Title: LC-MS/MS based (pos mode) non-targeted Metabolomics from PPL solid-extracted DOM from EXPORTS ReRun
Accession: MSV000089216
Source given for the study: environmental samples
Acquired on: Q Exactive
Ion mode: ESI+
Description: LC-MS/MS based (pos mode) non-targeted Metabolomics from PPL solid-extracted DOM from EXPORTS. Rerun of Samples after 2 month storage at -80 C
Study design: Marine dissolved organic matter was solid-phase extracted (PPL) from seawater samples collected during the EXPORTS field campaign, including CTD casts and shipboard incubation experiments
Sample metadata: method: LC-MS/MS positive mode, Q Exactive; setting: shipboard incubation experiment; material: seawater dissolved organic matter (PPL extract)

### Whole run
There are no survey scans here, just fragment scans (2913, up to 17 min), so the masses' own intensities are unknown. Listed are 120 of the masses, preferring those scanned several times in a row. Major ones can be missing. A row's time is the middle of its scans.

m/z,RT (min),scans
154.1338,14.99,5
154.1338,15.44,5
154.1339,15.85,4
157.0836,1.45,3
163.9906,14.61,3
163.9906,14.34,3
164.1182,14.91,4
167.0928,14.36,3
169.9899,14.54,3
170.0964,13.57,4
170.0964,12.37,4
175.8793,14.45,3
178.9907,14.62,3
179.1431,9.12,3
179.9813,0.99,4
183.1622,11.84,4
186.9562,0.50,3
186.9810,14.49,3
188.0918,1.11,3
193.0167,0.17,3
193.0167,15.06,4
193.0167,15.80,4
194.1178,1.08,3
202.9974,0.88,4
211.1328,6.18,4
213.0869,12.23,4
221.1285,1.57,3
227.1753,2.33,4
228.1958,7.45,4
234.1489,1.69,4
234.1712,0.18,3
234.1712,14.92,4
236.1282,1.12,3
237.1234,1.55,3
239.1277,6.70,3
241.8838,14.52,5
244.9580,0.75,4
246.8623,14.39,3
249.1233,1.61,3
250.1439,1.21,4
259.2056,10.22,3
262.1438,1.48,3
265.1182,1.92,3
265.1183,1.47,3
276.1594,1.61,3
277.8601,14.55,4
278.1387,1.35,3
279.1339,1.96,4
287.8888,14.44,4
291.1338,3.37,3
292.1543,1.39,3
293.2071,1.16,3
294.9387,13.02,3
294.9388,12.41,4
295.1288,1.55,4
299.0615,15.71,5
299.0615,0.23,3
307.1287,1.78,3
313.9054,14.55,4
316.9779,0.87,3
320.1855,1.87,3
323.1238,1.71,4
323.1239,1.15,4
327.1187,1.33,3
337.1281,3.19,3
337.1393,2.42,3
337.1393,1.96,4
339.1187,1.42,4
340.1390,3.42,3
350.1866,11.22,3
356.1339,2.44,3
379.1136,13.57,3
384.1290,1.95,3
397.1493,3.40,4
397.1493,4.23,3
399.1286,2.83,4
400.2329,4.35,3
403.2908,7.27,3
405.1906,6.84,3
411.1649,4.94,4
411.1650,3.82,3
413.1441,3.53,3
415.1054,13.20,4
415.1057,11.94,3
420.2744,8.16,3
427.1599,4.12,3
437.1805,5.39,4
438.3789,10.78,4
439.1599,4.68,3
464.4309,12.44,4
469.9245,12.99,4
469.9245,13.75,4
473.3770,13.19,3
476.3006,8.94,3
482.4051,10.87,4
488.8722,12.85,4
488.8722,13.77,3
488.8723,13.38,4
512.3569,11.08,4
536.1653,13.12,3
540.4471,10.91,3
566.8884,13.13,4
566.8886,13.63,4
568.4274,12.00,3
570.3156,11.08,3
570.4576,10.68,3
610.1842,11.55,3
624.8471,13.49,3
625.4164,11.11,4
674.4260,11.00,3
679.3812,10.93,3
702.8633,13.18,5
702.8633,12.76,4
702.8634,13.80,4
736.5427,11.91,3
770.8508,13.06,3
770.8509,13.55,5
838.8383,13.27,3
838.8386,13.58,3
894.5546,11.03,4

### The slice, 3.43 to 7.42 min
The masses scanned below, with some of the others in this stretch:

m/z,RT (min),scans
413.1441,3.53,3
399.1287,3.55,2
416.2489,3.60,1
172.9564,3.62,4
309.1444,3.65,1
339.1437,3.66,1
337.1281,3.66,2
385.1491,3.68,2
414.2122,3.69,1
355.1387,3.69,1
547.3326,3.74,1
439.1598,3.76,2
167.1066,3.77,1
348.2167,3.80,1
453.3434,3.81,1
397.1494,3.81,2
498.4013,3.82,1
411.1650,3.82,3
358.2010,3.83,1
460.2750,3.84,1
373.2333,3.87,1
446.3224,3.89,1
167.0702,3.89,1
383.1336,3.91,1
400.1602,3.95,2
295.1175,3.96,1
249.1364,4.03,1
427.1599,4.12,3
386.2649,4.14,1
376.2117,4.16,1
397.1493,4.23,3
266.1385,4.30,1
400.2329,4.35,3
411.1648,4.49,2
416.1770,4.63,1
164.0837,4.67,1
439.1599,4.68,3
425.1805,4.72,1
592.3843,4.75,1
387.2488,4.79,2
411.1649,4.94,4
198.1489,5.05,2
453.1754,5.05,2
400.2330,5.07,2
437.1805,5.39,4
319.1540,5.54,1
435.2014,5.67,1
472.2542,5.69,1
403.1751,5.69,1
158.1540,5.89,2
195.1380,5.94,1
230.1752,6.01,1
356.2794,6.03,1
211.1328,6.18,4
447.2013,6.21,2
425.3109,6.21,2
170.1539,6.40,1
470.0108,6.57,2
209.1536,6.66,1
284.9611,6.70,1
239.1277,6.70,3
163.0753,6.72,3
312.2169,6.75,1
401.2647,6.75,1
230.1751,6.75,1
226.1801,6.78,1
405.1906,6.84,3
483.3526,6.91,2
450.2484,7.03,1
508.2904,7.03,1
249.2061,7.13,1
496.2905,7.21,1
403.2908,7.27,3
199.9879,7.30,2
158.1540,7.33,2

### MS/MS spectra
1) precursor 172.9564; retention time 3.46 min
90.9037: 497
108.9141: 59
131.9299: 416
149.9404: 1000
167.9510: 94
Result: Likely inorganic or metal-containing ion. Confidence 0.80.

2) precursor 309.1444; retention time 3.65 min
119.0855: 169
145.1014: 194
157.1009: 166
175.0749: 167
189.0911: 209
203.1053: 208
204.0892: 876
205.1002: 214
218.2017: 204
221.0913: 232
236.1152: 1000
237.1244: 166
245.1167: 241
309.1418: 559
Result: Low-mass fragments fit 145.1014 C11H13+, 119.0855 C9H11+. No formula scored well. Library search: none.

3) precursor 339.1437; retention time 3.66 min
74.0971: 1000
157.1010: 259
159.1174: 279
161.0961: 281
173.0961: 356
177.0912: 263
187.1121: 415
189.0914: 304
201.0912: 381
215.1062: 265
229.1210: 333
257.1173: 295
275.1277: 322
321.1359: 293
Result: Ion C17H23O7+, likely [M+H]+ of C17H22O7; structure open. Confidence 0.93.
Peaks:
275.1277 C16H19O4+ (CH2O2 + H2O lost)
257.1173 C16H17O3+
215.1062 C14H15O2+ (C3H8O5 lost)
201.0912 C13H13O2+ (C4H10O5 lost)
189.0914 C12H13O2+ (C5H10O5 lost)
187.1121 C13H15O+ (C4H8O6 lost)
177.0912 C11H13O2+ (C6H10O5 lost)
173.0961 C12H13O+ (C5H10O6 lost)
161.0961 C11H13O+ (C6H10O6 lost)
159.1174 C12H15+ (C5H8O7 lost)
157.1010 C12H13+ (C5H10O7 lost)

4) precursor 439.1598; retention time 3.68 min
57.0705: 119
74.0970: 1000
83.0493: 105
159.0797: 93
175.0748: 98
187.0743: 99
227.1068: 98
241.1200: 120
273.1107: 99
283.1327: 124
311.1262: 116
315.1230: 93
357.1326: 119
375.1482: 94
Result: Best ion formula, uncertain: C21H27O10+. This scan alone may not settle the call. Much of the strong signal is not assigned to this ion.

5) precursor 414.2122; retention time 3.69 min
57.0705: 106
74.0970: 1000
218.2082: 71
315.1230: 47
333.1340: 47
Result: Ranked ion formulas (unconfirmed): C20H32NO8+, score 0.55. Under C20H32NO8+: peaks explained: 333.1340 C18H21O6+, 315.1230 C18H19O5+, 57.0705 C4H9+. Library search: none.

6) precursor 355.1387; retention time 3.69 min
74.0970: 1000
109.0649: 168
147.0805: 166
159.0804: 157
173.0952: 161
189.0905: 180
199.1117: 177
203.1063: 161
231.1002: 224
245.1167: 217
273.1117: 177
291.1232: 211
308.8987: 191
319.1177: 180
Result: Ion C17H23O8+, likely [M+H]+ of C17H22O8; structure open. Confidence 0.92.
Peaks:
319.1177 C17H19O6+ (2 H2O lost)
291.1232 C16H19O5+ (CH2O2 + H2O lost)
203.1063 C13H15O2+ (C4H8O6 lost)
199.1117 C14H15O+ (C3H8O7 lost)
189.0905 C12H13O2+ (C5H10O6 lost)
159.0804 C11H11O+ (C6H12O7 lost)
147.0805 C10H11O+
109.0649 C7H9O+

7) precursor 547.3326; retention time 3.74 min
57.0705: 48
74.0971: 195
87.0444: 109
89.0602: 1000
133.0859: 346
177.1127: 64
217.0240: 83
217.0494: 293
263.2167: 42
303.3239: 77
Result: Likely dodecaethylene glycol, OCCOCCOCCOCCOCCOCCOCCOCCOCCOCCOCCOCCO (C24H50O13, [M+H]+). Confidence 0.80. Class: Organooxygen compounds.
Peaks:
217.0494 C12H9O4+
177.1127 C8H17O4+ from *CCOCCOCCOCCO
133.0859 C6H13O3+ from *CCOCCOCCO
89.0602 C4H9O2+ from *CCOCCO
87.0444 C4H7O2+
57.0705 C4H9+
Candidates for C24H50O13 [M+H]+, with the chance of each:
dodecaethylene glycol, OCCOCCOCCOCCOCCOCCOCCOCCOCCOCCOCCOCCO 80%
none of these 20%

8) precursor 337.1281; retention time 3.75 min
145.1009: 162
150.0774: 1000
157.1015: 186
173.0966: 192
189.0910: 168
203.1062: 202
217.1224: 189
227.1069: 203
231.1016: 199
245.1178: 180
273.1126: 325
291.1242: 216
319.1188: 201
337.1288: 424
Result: Appears at about the same time as scan 6, and together they fit one molecule, C17H22O8, as [M+H]+ there and [M+H-H2O]+ here. The ion is then C17H21O7+.
Peaks:
337.1288 precursor
319.1188 C17H19O6+ (H2O lost)
291.1242 C16H19O5+ (CH2O2 lost)
273.1126 C16H17O4+ (CH2O2 + H2O lost)
245.1178 C15H17O3+ (C2H4O4 lost)
231.1016 C14H15O3+ (C3H6O4 lost)
227.1069 C15H15O2+ (C2H6O5 lost)
217.1224 C14H17O2+ (C3H4O5 lost)
203.1062 C13H15O2+ (C4H6O5 lost)
189.0910 C12H13O2+ (C5H8O5 lost)
173.0966 C12H13O+ (C5H8O6 lost)
157.1015 C12H13+ (C5H8O7 lost)
145.1009 C11H13+ (C6H8O7 lost)

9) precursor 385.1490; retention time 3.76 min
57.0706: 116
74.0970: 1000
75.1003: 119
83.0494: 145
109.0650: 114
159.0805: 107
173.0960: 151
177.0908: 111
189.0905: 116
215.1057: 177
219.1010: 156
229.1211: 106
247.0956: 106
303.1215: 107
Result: Ion C18H25O9+, likely [M+H]+ of C18H24O9; structure open.

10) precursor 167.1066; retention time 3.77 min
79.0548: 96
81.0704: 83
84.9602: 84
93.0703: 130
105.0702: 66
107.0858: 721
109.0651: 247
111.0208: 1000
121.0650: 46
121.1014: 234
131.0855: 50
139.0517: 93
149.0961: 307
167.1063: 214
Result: Ion formula C10H15O2+; adduct and structure open. Confidence 1.00.
Peaks:
167.1063 precursor
149.0961 C10H13O+ (H2O lost)
131.0855 C10H11+ (2 H2O lost)
121.1014 C9H13+ (CH2O2 lost)
121.0650 C8H9O+ (C2H6O lost)
109.0651 C7H9O+ (C3H6O lost)
107.0858 C8H11+ (C2H4O2 lost)
105.0702 C8H9+ (C2H6O2 lost)
93.0703 C7H9+ (C3H6O2 lost)
81.0704 C6H9+ (C4H6O2 lost)
79.0548 C6H7+ (C4H8O2 lost)

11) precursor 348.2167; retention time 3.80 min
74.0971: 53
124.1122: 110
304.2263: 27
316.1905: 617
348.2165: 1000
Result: Ion C20H30NO4+, likely [M+H]+ of C20H29NO4; structure open.

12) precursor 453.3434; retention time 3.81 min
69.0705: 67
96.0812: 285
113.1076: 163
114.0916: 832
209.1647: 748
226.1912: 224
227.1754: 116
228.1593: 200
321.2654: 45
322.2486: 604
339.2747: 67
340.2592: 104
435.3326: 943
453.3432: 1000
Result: Ion formula C24H45N4O4+; adduct and structure open. Confidence 0.99. Class: Lactams.
Peaks:
453.3432 precursor
321.2654 C18H33N4O+ (C6H12O3 lost)
228.1593 C12H22NO3+
227.1754 C12H23N2O2+
226.1912 C12H24N3O+
209.1647 C12H21N2O+
114.0916 C6H12NO+
113.1076 C6H13N2+
96.0812 C6H10N+
69.0705 C5H9+

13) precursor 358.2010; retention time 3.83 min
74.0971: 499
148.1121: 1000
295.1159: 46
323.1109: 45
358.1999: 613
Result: Ranked ion formulas (unconfirmed): C21H28NO4+, score 0.86. Under C21H28NO4+: fragment formulas: 148.1121 C10H14N+, 74.0971 C4H12N+. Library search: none.

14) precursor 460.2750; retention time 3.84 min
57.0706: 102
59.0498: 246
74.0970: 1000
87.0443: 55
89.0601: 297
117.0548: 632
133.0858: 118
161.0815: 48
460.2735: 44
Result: Best ion formula, uncertain: C19H42NO11+. Confidence 0.79. Class: Carboxylic acids and derivatives.
Peaks:
460.2735 precursor
161.0815 C7H13O4+
133.0858 C6H13O3+
117.0548 C5H9O3+
89.0601 C4H9O2+
87.0443 C4H7O2+
59.0498 C3H7O+
57.0706 C4H9+

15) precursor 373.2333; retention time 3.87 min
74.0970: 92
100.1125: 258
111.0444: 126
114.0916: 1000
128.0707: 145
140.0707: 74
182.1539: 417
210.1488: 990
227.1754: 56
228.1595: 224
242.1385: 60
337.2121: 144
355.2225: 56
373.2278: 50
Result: Tentatively O=C(O)CCCCC(=O)NCCCCCCNC(=O)CCCCC(=O)O or a related isomer (C18H32N2O6, [M+H]+). Confidence 0.51. Class: Carboxylic acids and derivatives.
Peaks:
337.2121 C18H29N2O4+ (2 H2O lost)
242.1385 C12H20NO4+ (C6H13NO2 lost)
228.1595 C12H22NO3+ (C6H11NO3 lost)
227.1754 C12H23N2O2+ (C6H10O4 lost)
210.1488 C12H20NO2+ (C6H13NO4 lost)
182.1539 C11H20NO+ (C7H13NO5 lost)
140.0707 C7H10NO2+
128.0707 C6H10NO2+
114.0916 C6H12NO+
111.0444 C6H7O2+
100.1125 C6H14N+
74.0970 C4H12N+
Candidates for C18H32N2O6 [M+H]+, with the chance of each:
O=C(O)CCCCC(=O)NCCCCCCNC(=O)CCCCC(=O)O 25%
none of these 75%

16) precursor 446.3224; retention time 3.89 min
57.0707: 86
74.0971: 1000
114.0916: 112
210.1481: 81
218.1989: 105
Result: Ion C22H44N3O6+, likely [M+NH4]+ of C22H40N2O6; structure open. This scan alone may not settle the call. Confidence 0.88.
Peaks:
114.0916 C6H12NO+
74.0971 C4H12N+
57.0707 C4H9+
Candidates for C22H40N2O6 [M+NH4]+, with the chance of each:
CC(C)(C)OC(=O)CCCCC(=O)NCCCCCC(=O)NCCCCCC(=O)O (in silico) 12%
none of these 88%

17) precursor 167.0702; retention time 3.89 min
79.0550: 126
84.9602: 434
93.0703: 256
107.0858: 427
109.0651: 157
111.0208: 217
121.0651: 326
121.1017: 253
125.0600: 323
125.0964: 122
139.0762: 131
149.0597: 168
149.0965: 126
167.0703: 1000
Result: Ion formula C9H11O3+; adduct and structure open. Confidence 1.00.
Peaks:
167.0703 precursor
149.0597 C9H9O2+ (H2O lost)
139.0762 C8H11O2+ (CO lost)
125.0600 C7H9O2+ (C2H2O lost)
121.0651 C8H9O+ (CH2O2 lost)
109.0651 C7H9O+ (C2H2O2 lost)
93.0703 C7H9+ (C2H2O3 lost)
79.0550 C6H7+ (C3H4O3 lost)

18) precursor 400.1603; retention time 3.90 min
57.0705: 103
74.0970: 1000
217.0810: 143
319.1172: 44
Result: Best ion formula, uncertain: C18H26NO9+. Confidence 0.73.
Peaks:
74.0970 C4H12N+
57.0705 C4H9+

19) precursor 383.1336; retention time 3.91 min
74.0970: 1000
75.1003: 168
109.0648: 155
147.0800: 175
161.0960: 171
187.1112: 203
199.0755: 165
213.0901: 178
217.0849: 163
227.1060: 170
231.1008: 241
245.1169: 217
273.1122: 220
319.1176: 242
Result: Best ion formula, uncertain: C18H23O9+. This scan alone may not settle the call. Confidence 0.80.
Peaks:
319.1176 C17H19O6+ (CH2O2 + H2O lost)
273.1122 C16H17O4+ (C2H6O5 lost)
245.1169 C15H17O3+ (C3H6O6 lost)
199.0755 C13H11O2+ (C5H12O7 lost)
161.0960 C11H13O+
147.0800 C10H11O+
109.0648 C7H9O+

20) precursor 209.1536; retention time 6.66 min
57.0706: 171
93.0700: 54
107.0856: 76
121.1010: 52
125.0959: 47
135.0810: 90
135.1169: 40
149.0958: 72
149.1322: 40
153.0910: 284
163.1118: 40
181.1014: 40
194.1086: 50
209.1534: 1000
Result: Ion formula C13H21O2+; adduct and structure open. Confidence 1.00.
Peaks:
209.1534 precursor
163.1118 C11H15O+ (C2H6O lost)
153.0910 C9H13O2+ (C4H8 lost)
149.1322 C11H17+ (C2H4O2 lost)
149.0958 C10H13O+ (C3H8O lost)
135.1169 C10H15+ (C3H6O2 lost)
135.0810 C9H11O+ (C4H10O lost)
125.0959 C8H13O+ (C5H8O lost)
121.1010 C9H13+ (C4H8O2 lost)
107.0856 C8H11+ (C5H10O2 lost)
93.0700 C7H9+ (C6H12O2 lost)
57.0706 C4H9+ (C9H12O2 lost)

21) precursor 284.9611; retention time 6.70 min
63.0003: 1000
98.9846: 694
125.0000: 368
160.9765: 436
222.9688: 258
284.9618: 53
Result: Putatively Tris(2-chloroethyl) phosphate (C6H12Cl3O4P, [M+H]+): ClCCOP(=O)(OCCCl)OCCCl. Class: Organic phosphoric acids and derivatives.

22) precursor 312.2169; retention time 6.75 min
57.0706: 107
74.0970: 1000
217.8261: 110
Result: Ion formula C17H30NO4+; adduct and structure open. Confidence 1.00.
Peaks:
74.0970 C4H12N+
57.0706 C4H9+

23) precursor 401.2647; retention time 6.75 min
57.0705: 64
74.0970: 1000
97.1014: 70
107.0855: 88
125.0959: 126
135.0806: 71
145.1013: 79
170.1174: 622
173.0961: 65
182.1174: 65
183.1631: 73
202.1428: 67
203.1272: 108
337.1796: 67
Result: Best ion formula, uncertain: C20H37N2O6+. Another ion of the same compound would help confirm this. Confidence 0.55.
Peaks:
182.1174 C10H16NO2+
173.0961 C12H13O+
170.1174 C9H16NO2+
145.1013 C11H13+
135.0806 C9H11O+
125.0959 C8H13O+
107.0855 C8H11+
97.1014 C7H13+
74.0970 C4H12N+
57.0705 C4H9+

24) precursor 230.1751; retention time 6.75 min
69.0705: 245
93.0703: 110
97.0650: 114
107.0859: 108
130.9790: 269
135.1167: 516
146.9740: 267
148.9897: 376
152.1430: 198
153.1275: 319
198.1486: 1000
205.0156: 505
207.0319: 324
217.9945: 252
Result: Ion formula C12H24NO3+; adduct and structure open. Confidence 1.00.
Peaks:
198.1486 C11H20NO2+ (CH4O lost)
153.1275 C10H17O+ (C2H7NO2 lost)
152.1430 C10H18N+ (C2H6O3 lost)
135.1167 C10H15+
107.0859 C8H11+
97.0650 C6H9O+ (C6H15NO2 lost)
93.0703 C7H9+
69.0705 C5H9+ (C7H15NO3 lost)

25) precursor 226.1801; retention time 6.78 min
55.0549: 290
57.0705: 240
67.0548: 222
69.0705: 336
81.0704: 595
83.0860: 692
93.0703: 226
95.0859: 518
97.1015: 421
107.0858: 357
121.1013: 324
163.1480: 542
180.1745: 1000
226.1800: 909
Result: Ion formula C13H24NO2+; adduct and structure open. Confidence 1.00.
Peaks:
226.1800 precursor
180.1745 C12H22N+ (CH2O2 lost)
163.1480 C12H19+ (CH5NO2 lost)
121.1013 C9H13+ (C4H11NO2 lost)
107.0858 C8H11+ (C5H13NO2 lost)
97.1015 C7H13+ (C6H11NO2 lost)
95.0859 C7H11+ (C6H13NO2 lost)
93.0703 C7H9+ (C6H15NO2 lost)
83.0860 C6H11+ (C7H13NO2 lost)
81.0704 C6H9+ (C7H15NO2 lost)
69.0705 C5H9+ (C8H15NO2 lost)
67.0548 C5H7+ (C8H17NO2 lost)
57.0705 C4H9+ (C9H15NO2 lost)
55.0549 C4H7+ (C9H17NO2 lost)
Candidates, with the chance of each:
13-amino-13-oxotridecanoic acid, NC(=O)CCCCCCCCCCCC(=O)O as [M+H-H2O]+ (in silico) 9%
azacyclotetradecane-2,14-dione, O=C1CCCCCCCCCCCC(=O)N1 as [M+H]+ 3%
12-(methylamino)-12-oxododecanoic acid, CNC(=O)CCCCCCCCCCC(=O)O as [M+H-H2O]+ 3%
none of these 85%

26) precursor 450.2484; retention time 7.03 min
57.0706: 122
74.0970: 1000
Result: Low-mass fragments fit 74.0970 C4H12N+. Ranked ion formulas (unconfirmed): C24H36NO7+, score 0.35. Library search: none.

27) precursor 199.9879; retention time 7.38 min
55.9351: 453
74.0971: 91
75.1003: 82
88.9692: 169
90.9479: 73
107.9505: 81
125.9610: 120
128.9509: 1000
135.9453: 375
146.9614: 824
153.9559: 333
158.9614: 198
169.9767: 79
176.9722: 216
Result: Likely inorganic or metal-containing ion. Confidence 0.80.

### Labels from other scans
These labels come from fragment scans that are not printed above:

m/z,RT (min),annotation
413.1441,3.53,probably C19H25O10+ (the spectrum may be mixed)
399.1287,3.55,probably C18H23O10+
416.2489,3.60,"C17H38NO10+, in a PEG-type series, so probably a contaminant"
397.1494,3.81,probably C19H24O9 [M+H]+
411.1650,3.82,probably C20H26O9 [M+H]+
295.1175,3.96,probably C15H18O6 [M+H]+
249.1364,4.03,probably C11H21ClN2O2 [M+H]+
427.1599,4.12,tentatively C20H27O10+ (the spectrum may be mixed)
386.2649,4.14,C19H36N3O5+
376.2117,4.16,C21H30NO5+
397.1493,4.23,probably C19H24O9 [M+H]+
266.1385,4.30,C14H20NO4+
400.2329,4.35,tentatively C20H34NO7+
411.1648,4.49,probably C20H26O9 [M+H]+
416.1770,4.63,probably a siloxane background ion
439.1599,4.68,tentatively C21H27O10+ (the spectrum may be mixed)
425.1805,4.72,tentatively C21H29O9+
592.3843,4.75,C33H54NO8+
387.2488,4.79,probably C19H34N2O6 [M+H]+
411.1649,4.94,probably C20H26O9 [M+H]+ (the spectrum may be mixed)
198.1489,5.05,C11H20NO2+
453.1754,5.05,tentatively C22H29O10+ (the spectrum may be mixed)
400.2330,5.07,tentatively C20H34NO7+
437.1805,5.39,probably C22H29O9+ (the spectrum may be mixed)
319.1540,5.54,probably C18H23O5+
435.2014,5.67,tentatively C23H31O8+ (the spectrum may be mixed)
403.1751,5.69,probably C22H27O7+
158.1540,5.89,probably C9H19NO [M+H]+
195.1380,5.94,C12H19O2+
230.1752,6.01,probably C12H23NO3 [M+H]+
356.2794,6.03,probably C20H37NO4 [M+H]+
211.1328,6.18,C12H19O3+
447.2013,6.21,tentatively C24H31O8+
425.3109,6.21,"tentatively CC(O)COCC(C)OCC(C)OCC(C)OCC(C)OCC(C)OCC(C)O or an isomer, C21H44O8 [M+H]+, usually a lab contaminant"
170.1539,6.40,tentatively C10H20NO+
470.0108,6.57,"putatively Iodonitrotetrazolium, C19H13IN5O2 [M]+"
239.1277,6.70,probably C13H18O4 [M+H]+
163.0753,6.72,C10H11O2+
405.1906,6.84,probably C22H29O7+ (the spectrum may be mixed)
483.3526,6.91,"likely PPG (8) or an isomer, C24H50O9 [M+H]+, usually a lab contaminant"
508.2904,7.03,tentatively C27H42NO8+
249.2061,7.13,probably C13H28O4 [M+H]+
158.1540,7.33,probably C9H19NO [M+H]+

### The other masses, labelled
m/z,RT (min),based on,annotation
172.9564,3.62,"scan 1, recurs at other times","probably an inorganic or metal-containing ion (perhaps background, or a peak's tail)"
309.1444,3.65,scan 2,unknown
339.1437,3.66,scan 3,probably C17H22O7 [M+H]+
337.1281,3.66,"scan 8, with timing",probably [M+H-H2O]+ of the molecule that gives 355.1387 (C17H22O8)
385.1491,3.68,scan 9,probably C18H24O9 [M+H]+
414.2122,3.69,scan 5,unknown
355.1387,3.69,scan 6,probably C17H22O8 [M+H]+
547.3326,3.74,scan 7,"likely dodecaethylene glycol, C24H50O13 [M+H]+, usually a lab contaminant"
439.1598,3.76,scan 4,tentatively C21H27O10+ (the spectrum may be mixed)
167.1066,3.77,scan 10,C10H15O2+
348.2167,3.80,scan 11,probably C20H29NO4 [M+H]+
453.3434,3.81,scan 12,C24H45N4O4+
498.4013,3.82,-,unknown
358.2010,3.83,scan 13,unknown
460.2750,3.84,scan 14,"tentatively C19H42NO11+, in a PEG-type series, so probably a contaminant"
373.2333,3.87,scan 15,"tentatively O=C(O)CCCCC(=O)NCCCCCCNC(=O)CCCCC(=O)O or an isomer, C18H32N2O6 [M+H]+, usually a lab contaminant"
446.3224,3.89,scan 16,probably C22H40N2O6 [M+NH4]+
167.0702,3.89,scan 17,C9H11O3+
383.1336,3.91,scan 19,tentatively C18H23O9+
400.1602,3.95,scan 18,tentatively C18H26NO9+
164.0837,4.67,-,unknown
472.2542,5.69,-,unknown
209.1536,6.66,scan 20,C13H21O2+
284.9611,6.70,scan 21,"putatively Tris(2-chloroethyl) phosphate, C6H12Cl3O4P [M+H]+, usually a lab contaminant"
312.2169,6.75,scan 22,C17H30NO4+
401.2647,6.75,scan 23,tentatively C20H37N2O6+
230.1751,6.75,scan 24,C12H24NO3+
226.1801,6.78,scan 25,C13H24NO2+
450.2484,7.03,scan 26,unknown
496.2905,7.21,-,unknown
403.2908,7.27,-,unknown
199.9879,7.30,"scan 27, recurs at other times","probably an inorganic or metal-containing ion (perhaps background, or a peak's tail)"

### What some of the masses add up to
- At 3.69 min, 2 masses probably come from one molecule, C17H22O8: 355.1387 [M+H]+ and 337.1281 [M+H-H2O]+.